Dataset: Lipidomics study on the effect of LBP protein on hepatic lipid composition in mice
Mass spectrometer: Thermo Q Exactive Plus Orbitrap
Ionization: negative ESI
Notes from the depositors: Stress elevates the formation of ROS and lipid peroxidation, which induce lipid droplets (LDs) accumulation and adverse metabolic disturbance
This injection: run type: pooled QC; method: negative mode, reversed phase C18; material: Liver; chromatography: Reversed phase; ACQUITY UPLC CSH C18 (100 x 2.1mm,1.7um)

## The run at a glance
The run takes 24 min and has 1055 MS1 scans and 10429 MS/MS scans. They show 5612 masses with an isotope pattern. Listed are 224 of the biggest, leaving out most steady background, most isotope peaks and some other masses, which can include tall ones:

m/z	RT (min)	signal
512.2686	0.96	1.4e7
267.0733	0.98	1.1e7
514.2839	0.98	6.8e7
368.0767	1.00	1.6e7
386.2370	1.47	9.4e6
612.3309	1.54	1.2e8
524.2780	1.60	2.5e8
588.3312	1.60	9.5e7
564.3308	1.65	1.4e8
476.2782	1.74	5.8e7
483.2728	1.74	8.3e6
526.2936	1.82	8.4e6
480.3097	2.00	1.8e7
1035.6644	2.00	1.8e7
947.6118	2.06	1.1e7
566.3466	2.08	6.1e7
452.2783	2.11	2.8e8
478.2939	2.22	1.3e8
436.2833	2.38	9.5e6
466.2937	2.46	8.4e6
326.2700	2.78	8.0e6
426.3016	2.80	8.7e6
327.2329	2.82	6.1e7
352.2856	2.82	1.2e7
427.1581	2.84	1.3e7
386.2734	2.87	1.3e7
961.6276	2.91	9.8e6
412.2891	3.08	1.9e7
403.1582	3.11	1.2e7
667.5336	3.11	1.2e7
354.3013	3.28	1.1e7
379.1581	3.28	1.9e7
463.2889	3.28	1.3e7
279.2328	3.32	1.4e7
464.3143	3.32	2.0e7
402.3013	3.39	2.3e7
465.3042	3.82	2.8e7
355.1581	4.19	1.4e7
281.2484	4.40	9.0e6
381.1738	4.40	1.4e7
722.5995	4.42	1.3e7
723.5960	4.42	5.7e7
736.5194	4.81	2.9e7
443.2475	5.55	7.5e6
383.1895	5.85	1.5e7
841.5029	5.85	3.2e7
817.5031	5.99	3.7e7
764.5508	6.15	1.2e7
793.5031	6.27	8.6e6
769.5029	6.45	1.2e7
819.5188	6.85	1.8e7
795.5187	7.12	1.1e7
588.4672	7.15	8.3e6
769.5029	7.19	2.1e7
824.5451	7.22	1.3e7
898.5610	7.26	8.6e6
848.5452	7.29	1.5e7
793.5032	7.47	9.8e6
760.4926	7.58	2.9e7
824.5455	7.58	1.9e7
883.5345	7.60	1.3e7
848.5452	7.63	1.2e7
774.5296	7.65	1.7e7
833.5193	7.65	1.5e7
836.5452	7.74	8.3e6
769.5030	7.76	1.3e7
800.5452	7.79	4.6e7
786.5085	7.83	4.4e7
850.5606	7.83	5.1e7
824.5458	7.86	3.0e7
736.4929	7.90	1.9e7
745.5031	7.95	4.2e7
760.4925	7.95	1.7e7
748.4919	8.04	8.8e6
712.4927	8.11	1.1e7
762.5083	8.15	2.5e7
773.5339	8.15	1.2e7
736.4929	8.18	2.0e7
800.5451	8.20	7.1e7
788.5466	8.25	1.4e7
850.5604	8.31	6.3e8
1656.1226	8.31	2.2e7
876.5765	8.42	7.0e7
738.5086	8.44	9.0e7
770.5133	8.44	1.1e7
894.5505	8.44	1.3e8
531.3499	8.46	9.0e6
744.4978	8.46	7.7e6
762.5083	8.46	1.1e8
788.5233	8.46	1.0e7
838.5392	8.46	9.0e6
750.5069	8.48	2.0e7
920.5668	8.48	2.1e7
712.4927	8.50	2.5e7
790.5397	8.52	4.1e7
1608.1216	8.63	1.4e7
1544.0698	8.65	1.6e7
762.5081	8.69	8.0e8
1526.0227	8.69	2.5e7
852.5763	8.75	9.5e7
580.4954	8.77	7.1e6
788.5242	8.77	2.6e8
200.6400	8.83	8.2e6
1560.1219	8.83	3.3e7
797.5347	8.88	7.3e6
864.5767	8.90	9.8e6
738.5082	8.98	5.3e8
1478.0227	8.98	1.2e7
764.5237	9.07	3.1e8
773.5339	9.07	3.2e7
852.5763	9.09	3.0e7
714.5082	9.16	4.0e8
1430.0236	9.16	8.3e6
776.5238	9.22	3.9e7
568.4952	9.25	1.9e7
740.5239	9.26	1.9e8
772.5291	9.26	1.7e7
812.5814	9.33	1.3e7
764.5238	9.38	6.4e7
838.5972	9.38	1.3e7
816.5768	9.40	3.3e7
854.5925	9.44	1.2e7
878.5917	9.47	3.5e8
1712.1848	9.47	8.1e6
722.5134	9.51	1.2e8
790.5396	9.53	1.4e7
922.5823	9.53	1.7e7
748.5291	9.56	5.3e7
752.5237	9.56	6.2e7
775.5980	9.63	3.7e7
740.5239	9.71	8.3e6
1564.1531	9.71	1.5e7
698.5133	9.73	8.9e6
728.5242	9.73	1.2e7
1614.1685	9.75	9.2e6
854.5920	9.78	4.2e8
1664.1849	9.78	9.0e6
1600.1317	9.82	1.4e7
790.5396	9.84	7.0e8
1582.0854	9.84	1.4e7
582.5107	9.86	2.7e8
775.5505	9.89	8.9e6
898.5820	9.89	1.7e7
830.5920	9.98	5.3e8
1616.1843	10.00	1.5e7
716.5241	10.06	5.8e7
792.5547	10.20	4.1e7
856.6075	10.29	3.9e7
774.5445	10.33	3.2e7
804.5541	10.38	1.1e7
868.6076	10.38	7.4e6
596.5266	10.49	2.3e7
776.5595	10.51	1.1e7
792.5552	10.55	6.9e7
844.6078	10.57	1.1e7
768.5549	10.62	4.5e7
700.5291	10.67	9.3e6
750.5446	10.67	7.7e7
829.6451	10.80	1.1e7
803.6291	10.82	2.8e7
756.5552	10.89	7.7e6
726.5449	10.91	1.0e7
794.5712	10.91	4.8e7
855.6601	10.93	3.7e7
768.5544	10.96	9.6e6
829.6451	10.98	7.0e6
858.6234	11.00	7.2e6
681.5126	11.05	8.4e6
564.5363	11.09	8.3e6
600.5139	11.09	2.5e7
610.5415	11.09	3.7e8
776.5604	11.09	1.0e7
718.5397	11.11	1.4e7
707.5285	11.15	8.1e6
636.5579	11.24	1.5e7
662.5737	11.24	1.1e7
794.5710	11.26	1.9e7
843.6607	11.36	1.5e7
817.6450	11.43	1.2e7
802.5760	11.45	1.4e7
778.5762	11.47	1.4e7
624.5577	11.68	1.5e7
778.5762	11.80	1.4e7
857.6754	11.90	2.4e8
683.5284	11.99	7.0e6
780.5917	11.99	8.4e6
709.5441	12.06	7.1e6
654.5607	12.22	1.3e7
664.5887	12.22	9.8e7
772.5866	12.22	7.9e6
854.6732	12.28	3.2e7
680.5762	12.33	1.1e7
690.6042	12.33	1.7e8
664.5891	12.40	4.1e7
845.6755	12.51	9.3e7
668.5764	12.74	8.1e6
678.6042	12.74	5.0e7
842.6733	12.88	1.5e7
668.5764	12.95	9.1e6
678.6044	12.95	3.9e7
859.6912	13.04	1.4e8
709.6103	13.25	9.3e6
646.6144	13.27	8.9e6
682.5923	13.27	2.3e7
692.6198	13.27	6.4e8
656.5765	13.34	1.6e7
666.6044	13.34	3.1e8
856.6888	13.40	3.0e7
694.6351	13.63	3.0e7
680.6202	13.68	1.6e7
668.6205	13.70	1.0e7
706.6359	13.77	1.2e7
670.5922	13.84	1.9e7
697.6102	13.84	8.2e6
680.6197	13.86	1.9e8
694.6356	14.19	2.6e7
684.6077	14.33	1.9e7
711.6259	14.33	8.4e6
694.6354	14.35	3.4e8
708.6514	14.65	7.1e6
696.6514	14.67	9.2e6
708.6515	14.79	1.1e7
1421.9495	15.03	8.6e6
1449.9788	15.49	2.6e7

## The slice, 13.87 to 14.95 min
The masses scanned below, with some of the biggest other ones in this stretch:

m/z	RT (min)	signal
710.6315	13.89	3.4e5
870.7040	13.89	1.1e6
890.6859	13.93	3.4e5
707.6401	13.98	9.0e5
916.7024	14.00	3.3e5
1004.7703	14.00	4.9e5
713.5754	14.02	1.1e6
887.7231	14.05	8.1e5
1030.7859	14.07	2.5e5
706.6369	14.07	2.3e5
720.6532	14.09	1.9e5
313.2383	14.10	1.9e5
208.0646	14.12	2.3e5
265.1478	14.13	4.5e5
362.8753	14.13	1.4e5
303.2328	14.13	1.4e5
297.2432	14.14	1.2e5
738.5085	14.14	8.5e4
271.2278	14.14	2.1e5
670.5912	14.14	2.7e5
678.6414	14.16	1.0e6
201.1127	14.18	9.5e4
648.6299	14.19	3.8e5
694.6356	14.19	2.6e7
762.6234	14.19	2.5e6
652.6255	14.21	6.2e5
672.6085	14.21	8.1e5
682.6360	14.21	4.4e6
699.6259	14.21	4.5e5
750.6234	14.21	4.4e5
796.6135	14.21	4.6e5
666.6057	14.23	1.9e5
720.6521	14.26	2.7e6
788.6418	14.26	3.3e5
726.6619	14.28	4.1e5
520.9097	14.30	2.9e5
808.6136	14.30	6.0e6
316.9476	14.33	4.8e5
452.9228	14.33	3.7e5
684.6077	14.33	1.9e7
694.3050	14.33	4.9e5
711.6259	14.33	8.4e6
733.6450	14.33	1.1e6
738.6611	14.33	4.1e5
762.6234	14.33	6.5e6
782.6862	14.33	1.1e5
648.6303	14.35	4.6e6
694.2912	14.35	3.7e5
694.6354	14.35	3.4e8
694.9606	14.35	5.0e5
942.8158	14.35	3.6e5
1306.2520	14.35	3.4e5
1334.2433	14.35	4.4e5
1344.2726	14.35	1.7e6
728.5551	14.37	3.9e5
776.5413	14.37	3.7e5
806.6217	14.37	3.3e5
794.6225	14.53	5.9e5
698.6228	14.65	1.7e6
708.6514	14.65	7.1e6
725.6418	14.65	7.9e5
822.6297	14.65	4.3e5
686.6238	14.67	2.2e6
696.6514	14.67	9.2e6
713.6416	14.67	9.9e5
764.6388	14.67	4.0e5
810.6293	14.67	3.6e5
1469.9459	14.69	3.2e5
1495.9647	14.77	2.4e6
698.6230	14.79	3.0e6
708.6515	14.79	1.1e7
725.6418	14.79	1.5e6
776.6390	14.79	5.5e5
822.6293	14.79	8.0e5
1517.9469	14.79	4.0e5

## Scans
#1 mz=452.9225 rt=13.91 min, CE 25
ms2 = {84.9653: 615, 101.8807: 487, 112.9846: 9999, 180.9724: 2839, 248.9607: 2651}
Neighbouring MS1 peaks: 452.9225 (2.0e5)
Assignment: Likely inorganic or metal-containing ion.

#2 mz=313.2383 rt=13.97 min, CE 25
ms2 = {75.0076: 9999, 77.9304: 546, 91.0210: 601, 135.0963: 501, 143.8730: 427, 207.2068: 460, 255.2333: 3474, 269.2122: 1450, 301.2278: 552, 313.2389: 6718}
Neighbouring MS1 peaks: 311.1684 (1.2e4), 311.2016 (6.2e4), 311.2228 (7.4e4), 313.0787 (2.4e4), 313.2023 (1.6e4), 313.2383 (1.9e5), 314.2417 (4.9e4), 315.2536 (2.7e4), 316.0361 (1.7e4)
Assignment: Likely formula C18H34O4 ([M-H]-, ion C18H33O4-).

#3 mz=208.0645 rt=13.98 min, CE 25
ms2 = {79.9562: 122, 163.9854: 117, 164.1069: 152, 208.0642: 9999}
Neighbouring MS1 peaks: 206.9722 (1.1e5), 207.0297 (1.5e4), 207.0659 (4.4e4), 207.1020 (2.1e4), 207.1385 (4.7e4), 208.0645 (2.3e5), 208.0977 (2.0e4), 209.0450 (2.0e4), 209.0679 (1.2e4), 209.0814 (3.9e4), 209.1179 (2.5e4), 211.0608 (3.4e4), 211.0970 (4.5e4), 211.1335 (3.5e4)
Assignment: Tentative composition C7H14NO4S-.

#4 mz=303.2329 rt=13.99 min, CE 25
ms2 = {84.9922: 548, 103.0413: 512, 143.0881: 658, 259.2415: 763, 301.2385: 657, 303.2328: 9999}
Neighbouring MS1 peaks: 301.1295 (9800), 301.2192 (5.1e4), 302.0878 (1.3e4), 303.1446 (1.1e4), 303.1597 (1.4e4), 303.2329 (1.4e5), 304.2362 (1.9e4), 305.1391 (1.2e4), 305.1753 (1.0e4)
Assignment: Losses from the precursor: CO2 to 259.2415. Tentative composition C20H31O2-. May be an in-source fragment.

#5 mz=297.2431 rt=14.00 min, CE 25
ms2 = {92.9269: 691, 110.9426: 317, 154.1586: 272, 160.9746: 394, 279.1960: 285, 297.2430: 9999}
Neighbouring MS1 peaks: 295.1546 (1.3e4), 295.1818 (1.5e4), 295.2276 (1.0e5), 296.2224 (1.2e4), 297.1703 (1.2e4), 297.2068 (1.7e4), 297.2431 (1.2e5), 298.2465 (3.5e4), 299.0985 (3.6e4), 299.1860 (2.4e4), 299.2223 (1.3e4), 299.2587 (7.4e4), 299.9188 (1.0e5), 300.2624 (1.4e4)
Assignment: Tentative composition C18H33O3-. This scan alone may not settle the call.

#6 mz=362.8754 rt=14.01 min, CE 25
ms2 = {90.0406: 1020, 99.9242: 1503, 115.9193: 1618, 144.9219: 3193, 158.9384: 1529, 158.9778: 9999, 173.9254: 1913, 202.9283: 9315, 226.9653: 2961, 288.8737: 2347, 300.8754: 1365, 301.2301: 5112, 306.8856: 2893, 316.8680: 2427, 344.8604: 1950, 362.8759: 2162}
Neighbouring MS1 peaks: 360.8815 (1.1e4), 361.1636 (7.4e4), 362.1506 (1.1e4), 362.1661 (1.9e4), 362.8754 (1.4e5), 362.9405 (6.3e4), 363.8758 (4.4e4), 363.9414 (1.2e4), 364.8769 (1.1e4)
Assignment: Likely inorganic or metal-containing ion.

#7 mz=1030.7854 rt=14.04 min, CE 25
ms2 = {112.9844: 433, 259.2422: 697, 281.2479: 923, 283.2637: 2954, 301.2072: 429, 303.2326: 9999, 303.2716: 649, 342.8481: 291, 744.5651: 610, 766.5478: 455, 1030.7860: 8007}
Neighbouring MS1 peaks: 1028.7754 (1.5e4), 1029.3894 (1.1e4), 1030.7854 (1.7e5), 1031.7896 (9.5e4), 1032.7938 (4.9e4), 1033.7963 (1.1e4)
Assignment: Likely formula C61H110NO9P ([M-H]-, ion C61H109NO9P-). Likely class: Glycerophospholipids.

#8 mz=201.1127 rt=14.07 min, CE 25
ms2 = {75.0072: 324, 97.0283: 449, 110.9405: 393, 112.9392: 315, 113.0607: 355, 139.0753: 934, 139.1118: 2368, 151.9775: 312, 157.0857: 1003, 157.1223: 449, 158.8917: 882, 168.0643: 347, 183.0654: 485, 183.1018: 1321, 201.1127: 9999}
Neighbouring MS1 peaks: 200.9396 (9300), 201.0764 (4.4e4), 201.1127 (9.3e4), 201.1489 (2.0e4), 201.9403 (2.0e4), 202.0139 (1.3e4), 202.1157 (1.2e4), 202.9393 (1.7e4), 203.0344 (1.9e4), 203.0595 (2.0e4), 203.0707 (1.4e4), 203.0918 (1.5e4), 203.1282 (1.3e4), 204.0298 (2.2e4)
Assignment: Losses from the precursor: H2O to 183.1018, CO2 to 157.1223. Tentative composition C10H17O4-. This scan alone may not settle the call.

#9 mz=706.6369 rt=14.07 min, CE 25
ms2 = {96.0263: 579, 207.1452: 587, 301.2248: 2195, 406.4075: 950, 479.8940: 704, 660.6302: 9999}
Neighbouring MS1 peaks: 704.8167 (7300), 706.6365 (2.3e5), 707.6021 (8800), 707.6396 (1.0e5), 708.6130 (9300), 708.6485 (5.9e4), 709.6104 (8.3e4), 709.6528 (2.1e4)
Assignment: Losses from the precursor: CH2O2 to 660.6302. Tentative composition C44H84NO5-.

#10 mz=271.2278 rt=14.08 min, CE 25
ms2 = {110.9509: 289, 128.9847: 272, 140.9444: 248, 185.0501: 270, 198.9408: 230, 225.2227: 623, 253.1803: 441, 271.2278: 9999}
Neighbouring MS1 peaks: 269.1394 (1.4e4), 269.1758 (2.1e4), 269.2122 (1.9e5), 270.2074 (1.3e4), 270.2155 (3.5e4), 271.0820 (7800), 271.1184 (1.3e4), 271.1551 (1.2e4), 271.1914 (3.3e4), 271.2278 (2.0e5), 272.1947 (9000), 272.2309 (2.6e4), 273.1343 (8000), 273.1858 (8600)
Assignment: Losses from the precursor: CH2O2 to 225.2227. Tentative composition C16H31O3-.

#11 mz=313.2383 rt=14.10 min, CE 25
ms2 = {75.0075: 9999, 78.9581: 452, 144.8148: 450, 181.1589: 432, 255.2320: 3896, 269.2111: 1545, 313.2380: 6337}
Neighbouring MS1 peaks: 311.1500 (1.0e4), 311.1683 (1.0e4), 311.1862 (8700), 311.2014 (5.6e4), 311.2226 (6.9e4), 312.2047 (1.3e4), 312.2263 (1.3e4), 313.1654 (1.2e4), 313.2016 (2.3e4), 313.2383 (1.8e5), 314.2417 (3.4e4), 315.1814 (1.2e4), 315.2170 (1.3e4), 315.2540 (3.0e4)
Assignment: Assigned ions: 269.2111 C16H29O3-, 255.2320 C16H31O2-, 181.1589 C12H21O-. Likely formula C18H34O4 ([M-H]-, ion C18H33O4-).

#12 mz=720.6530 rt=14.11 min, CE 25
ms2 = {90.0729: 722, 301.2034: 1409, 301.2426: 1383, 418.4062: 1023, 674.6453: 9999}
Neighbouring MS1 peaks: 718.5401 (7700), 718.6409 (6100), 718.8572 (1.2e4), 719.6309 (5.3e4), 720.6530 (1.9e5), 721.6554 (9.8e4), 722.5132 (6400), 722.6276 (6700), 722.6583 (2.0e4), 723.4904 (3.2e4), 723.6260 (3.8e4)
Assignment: Losses from the precursor: CH2O2 to 674.6453. Composition C45H86NO5-; not identified further. This scan alone may not settle the call.

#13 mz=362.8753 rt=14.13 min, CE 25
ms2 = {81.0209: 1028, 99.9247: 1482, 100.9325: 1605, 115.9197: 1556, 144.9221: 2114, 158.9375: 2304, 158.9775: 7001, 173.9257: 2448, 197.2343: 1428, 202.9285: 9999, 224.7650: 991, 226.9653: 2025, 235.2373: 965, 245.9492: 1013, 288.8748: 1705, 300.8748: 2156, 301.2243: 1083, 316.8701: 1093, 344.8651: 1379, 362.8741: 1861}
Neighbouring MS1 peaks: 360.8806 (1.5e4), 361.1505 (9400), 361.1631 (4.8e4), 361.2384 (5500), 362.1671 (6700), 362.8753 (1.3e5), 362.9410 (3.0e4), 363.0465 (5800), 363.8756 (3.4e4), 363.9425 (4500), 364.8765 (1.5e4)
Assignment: Likely inorganic or metal-containing ion.

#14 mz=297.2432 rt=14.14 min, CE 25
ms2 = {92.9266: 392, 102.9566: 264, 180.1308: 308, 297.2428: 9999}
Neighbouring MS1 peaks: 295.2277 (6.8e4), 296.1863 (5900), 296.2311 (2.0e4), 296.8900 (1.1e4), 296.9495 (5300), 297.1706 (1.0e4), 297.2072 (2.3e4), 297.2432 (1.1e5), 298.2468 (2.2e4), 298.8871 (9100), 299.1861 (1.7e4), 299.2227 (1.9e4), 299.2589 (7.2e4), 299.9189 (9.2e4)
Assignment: Tentative composition C18H33O3-. This scan alone may not settle the call.

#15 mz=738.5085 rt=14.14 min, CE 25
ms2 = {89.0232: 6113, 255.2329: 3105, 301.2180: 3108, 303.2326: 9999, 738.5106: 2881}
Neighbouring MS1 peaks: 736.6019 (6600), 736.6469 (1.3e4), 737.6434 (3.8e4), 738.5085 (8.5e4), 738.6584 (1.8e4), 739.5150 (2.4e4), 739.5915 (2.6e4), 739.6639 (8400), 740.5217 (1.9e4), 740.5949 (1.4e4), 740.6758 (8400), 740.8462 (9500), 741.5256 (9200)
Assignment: Likely formula C41H74NO8P ([M-H]-, ion C41H73NO8P-). Likely class: Glycerophospholipids.

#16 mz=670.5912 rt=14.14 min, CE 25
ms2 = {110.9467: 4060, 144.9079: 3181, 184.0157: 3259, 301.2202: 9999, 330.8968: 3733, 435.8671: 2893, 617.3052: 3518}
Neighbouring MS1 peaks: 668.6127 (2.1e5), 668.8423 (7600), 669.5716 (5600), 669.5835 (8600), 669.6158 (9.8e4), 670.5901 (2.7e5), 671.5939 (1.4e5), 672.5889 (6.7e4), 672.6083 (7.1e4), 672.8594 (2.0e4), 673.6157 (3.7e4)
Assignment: Tentative composition C41H81ClNO3-. This ion alone may not settle the call. Much of the strong signal is not assigned to this ion.

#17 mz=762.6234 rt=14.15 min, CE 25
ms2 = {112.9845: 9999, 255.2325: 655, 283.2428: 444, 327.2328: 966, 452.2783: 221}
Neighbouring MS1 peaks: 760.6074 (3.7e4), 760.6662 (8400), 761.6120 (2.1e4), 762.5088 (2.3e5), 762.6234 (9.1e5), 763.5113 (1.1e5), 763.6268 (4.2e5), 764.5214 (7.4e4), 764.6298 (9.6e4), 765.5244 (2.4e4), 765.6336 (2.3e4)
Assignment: Composition C44H85NNaO7-; not identified further. This ion alone may not settle the call.

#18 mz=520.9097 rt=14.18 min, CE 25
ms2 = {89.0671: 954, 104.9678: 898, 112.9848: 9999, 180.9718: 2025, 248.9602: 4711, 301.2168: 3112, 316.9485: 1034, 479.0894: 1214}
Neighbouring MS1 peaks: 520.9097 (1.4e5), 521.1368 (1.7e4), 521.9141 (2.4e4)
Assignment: Likely inorganic or metal-containing ion.

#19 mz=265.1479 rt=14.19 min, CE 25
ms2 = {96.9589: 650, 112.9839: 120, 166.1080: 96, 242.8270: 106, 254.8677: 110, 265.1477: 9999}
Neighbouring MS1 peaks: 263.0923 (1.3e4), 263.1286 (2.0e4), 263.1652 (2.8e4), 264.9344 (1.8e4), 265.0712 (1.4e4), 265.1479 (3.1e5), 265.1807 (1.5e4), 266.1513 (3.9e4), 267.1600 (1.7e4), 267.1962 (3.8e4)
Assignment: Tentative composition C12H25O4S-.

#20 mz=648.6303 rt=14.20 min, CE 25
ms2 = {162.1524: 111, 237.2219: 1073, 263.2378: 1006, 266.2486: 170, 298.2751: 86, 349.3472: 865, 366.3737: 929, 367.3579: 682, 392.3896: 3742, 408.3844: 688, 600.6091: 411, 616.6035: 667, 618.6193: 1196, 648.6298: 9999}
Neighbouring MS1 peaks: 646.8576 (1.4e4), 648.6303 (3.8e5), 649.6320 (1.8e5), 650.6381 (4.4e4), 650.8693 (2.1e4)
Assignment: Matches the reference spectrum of Cer 42:1;O2: C42H83NO3, ion [M-H]-. (ceramide)

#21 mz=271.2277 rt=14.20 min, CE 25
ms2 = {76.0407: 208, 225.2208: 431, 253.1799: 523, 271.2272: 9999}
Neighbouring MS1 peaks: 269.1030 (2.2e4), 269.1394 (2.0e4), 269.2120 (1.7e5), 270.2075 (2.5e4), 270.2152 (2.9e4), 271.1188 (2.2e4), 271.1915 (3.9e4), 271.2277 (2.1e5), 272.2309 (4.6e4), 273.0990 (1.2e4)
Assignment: Losses from the precursor: CH2O2 to 225.2208. Tentative composition C16H31O3-.

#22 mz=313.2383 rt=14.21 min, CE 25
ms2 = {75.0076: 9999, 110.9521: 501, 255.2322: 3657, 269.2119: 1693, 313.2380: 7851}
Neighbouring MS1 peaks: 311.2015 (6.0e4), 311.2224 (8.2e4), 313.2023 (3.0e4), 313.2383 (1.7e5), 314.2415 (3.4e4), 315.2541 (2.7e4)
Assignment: Likely formula C18H34O4 ([M-H]-, ion C18H33O4-).

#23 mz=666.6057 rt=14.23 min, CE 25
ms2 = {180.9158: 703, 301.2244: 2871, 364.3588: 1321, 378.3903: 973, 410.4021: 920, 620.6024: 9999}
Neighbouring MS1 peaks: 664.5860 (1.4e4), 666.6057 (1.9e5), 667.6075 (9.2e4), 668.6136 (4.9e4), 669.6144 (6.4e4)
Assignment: Composition C41H80NO5-; not identified further. This scan alone may not settle the call.

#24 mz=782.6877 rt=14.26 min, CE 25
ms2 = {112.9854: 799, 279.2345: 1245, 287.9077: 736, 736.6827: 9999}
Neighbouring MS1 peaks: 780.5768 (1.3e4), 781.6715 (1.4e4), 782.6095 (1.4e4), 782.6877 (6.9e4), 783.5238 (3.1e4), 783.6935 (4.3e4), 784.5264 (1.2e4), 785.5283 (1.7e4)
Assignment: Losses from the precursor: CH2O2 to 736.6827. Tentative composition C47H92NO7-.

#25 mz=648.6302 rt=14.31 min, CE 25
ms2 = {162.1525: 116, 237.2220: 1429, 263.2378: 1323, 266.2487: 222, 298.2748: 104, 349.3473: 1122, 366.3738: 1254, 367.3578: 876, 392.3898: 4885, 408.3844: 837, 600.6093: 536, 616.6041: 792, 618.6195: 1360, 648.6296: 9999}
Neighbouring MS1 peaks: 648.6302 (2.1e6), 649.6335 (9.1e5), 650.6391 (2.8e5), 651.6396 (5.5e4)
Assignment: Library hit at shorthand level: Cer 42:1;O2 | C42H83NO3 | [M-H]-. Sum composition; the individual chains are not resolved. Class: ceramide.

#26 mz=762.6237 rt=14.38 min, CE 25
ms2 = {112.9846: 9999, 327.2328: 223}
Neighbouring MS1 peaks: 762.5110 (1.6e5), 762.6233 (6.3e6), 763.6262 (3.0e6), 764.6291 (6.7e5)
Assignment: Comes out with scan 25, and the two masses fit one molecule, C42H83NO3, as [M-H]- there and [M+CF3COO]- here. From this scan alone: Composition C44H85NNaO7-; not identified further. This ion alone may not settle the call.

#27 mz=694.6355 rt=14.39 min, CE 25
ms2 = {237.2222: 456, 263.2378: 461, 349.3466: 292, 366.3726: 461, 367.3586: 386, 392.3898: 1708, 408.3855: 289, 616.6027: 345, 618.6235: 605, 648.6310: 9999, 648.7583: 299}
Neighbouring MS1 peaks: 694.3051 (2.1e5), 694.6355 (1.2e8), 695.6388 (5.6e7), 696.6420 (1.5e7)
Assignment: Comes out with scan 25, and the two masses fit one molecule, C42H83NO3, as [M-H]- there and [M+HCOO]- here. The ion is then C43H84NO5-.

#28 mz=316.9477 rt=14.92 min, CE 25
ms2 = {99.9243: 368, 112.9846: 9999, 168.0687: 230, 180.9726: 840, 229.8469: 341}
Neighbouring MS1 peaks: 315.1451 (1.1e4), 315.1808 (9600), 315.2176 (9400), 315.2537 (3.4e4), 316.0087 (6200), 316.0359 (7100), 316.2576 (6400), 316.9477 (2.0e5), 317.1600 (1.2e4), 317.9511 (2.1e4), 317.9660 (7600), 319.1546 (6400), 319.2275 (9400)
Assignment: Likely inorganic or metal-containing ion.

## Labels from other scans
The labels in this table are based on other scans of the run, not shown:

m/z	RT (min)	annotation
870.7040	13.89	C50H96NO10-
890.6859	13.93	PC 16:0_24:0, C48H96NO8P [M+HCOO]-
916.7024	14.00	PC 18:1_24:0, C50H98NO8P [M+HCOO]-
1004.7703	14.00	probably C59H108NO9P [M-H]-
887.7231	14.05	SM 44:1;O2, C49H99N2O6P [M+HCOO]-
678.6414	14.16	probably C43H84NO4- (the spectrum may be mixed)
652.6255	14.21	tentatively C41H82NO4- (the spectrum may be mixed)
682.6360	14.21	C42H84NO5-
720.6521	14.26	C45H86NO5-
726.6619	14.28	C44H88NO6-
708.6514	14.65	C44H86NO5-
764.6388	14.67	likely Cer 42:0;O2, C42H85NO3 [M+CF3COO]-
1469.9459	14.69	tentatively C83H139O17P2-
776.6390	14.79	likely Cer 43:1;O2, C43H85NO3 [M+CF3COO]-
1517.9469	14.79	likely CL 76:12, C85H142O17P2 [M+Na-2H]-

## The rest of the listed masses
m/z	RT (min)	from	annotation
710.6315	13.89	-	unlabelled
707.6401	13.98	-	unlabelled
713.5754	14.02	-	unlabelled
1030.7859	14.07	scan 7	probably C61H110NO9P [M-H]-
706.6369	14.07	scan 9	tentatively C44H84NO5-
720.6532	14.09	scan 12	probably C45H86NO5-
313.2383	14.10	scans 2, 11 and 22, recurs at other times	probably C18H34O4 [M-H]- (perhaps background, or a peak's tail)
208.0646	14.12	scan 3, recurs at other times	tentatively C7H14NO4S- (perhaps background, or a peak's tail)
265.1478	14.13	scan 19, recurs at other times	tentatively C12H25O4S- (perhaps background, or a peak's tail)
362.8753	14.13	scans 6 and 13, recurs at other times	probably an inorganic or metal-containing ion (perhaps background, or a peak's tail)
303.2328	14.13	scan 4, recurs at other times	tentatively C20H31O2- (perhaps background, or a peak's tail)
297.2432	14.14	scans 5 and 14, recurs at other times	tentatively C18H33O3- (perhaps background, or a peak's tail)
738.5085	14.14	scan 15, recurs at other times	probably C41H74NO8P [M-H]- (perhaps background, or a peak's tail)
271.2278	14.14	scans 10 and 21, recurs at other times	tentatively C16H31O3- (perhaps background, or a peak's tail)
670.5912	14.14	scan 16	tentatively C41H81ClNO3- (the spectrum may be mixed)
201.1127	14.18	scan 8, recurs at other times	tentatively C10H17O4- (perhaps background, or a peak's tail)
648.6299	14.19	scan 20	putatively Cer 42:1;O2, C42H83NO3 [M-H]-
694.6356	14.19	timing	probably [M+HCOO]- of the molecule that gives 648.6299 (putatively Cer 42:1;O2)
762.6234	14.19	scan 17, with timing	probably C44H85NNaO7-, though it may just be [M+CF3COO]- of the molecule that gives 648.6299 (putatively Cer 42:1;O2)
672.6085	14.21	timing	probably [M+Cl]- of the molecule that gives 682.6360 (C41H83NO3)
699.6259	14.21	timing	probably [M+NO3]- of the molecule that gives 682.6360 (C41H83NO3)
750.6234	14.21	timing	probably [M+HCOO+HCOONa]- of the molecule that gives 682.6360 (C41H83NO3)
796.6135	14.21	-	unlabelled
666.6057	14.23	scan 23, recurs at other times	probably C41H80NO5- (perhaps background, or a peak's tail)
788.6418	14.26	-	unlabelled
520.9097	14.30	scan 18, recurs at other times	probably an inorganic or metal-containing ion (perhaps background, or a peak's tail)
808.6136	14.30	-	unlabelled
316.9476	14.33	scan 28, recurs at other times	probably an inorganic or metal-containing ion (perhaps background, or a peak's tail)
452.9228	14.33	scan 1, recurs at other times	probably an inorganic or metal-containing ion (perhaps background, or a peak's tail)
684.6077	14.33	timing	probably [M+Cl]- of the molecule that gives 648.6303 (putatively Cer 42:1;O2)
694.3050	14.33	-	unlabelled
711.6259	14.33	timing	probably [M+NO3]- of the molecule that gives 648.6303 (putatively Cer 42:1;O2)
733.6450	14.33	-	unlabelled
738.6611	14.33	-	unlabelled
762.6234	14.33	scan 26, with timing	probably C44H85NNaO7-, though it may just be [M+CF3COO]- of the molecule that gives 648.6303 (putatively Cer 42:1;O2)
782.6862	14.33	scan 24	tentatively C47H92NO7-
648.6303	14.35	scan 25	putatively Cer 42:1;O2, C42H83NO3 [M-H]-
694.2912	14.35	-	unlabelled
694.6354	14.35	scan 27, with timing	probably [M+HCOO]- of the molecule that gives 648.6303 (putatively Cer 42:1;O2)
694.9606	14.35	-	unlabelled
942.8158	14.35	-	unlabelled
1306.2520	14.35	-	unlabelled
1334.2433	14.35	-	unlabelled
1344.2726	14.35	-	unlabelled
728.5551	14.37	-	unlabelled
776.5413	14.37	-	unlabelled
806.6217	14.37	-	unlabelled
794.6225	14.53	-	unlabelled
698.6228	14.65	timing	probably [M+Cl]- of the molecule that gives 708.6514 (C43H85NO3)
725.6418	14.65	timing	probably [M+NO3]- of the molecule that gives 708.6514 (C43H85NO3)
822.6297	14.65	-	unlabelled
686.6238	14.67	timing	probably [M+Cl]- of the molecule that gives 764.6388 (likely Cer 42:0;O2)
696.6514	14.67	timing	probably [M+HCOO]- of the molecule that gives 764.6388 (likely Cer 42:0;O2)
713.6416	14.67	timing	probably [M+NO3]- of the molecule that gives 764.6388 (likely Cer 42:0;O2)
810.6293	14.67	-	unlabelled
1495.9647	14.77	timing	probably [M-H]- of the molecule that gives 1517.9469 (likely CL 76:12)
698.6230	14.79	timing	probably [M+Cl]- of the molecule that gives 776.6390 (likely Cer 43:1;O2)
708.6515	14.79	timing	probably [M+HCOO]- of the molecule that gives 776.6390 (likely Cer 43:1;O2)
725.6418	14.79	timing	probably [M+NO3]- of the molecule that gives 776.6390 (likely Cer 43:1;O2)
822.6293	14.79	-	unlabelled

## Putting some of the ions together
- At 14.19 min, 2 masses probably come from one molecule, putatively Cer 42:1;O2 (C42H83NO3): 648.6299 [M-H]- and 694.6356 [M+HCOO]-.
- At 14.21 min, 4 masses probably come from one molecule, C41H83NO3: 682.6360 [M+HCOO]-, 672.6085 [M+Cl]-, 699.6259 [M+NO3]- and 750.6234 [M+HCOO+HCOONa]-.
- At 14.35 min, 4 masses probably come from one molecule, putatively Cer 42:1;O2 (C42H83NO3): 648.6303 [M-H]-, 694.6354 [M+HCOO]-, 684.6077 [M+Cl]- and 711.6259 [M+NO3]-.
- At 14.65 min, 3 masses probably come from one molecule, C43H85NO3: 708.6514 [M+HCOO]-, 698.6228 [M+Cl]- and 725.6418 [M+NO3]-.
- At 14.67 min, 4 masses probably come from one molecule, likely Cer 42:0;O2 (C42H85NO3): 764.6388 [M+CF3COO]-, 696.6514 [M+HCOO]-, 686.6238 [M+Cl]- and 713.6416 [M+NO3]-.
- At 14.79 min, 4 masses probably come from one molecule, likely Cer 43:1;O2 (C43H85NO3): 776.6390 [M+CF3COO]-, 708.6515 [M+HCOO]-, 698.6230 [M+Cl]- and 725.6418 [M+NO3]-.
- At 14.79 min, 2 masses probably come from one molecule, likely CL 76:12 (C85H142O17P2): 1517.9469 [M+Na-2H]- and 1495.9647 [M-H]-.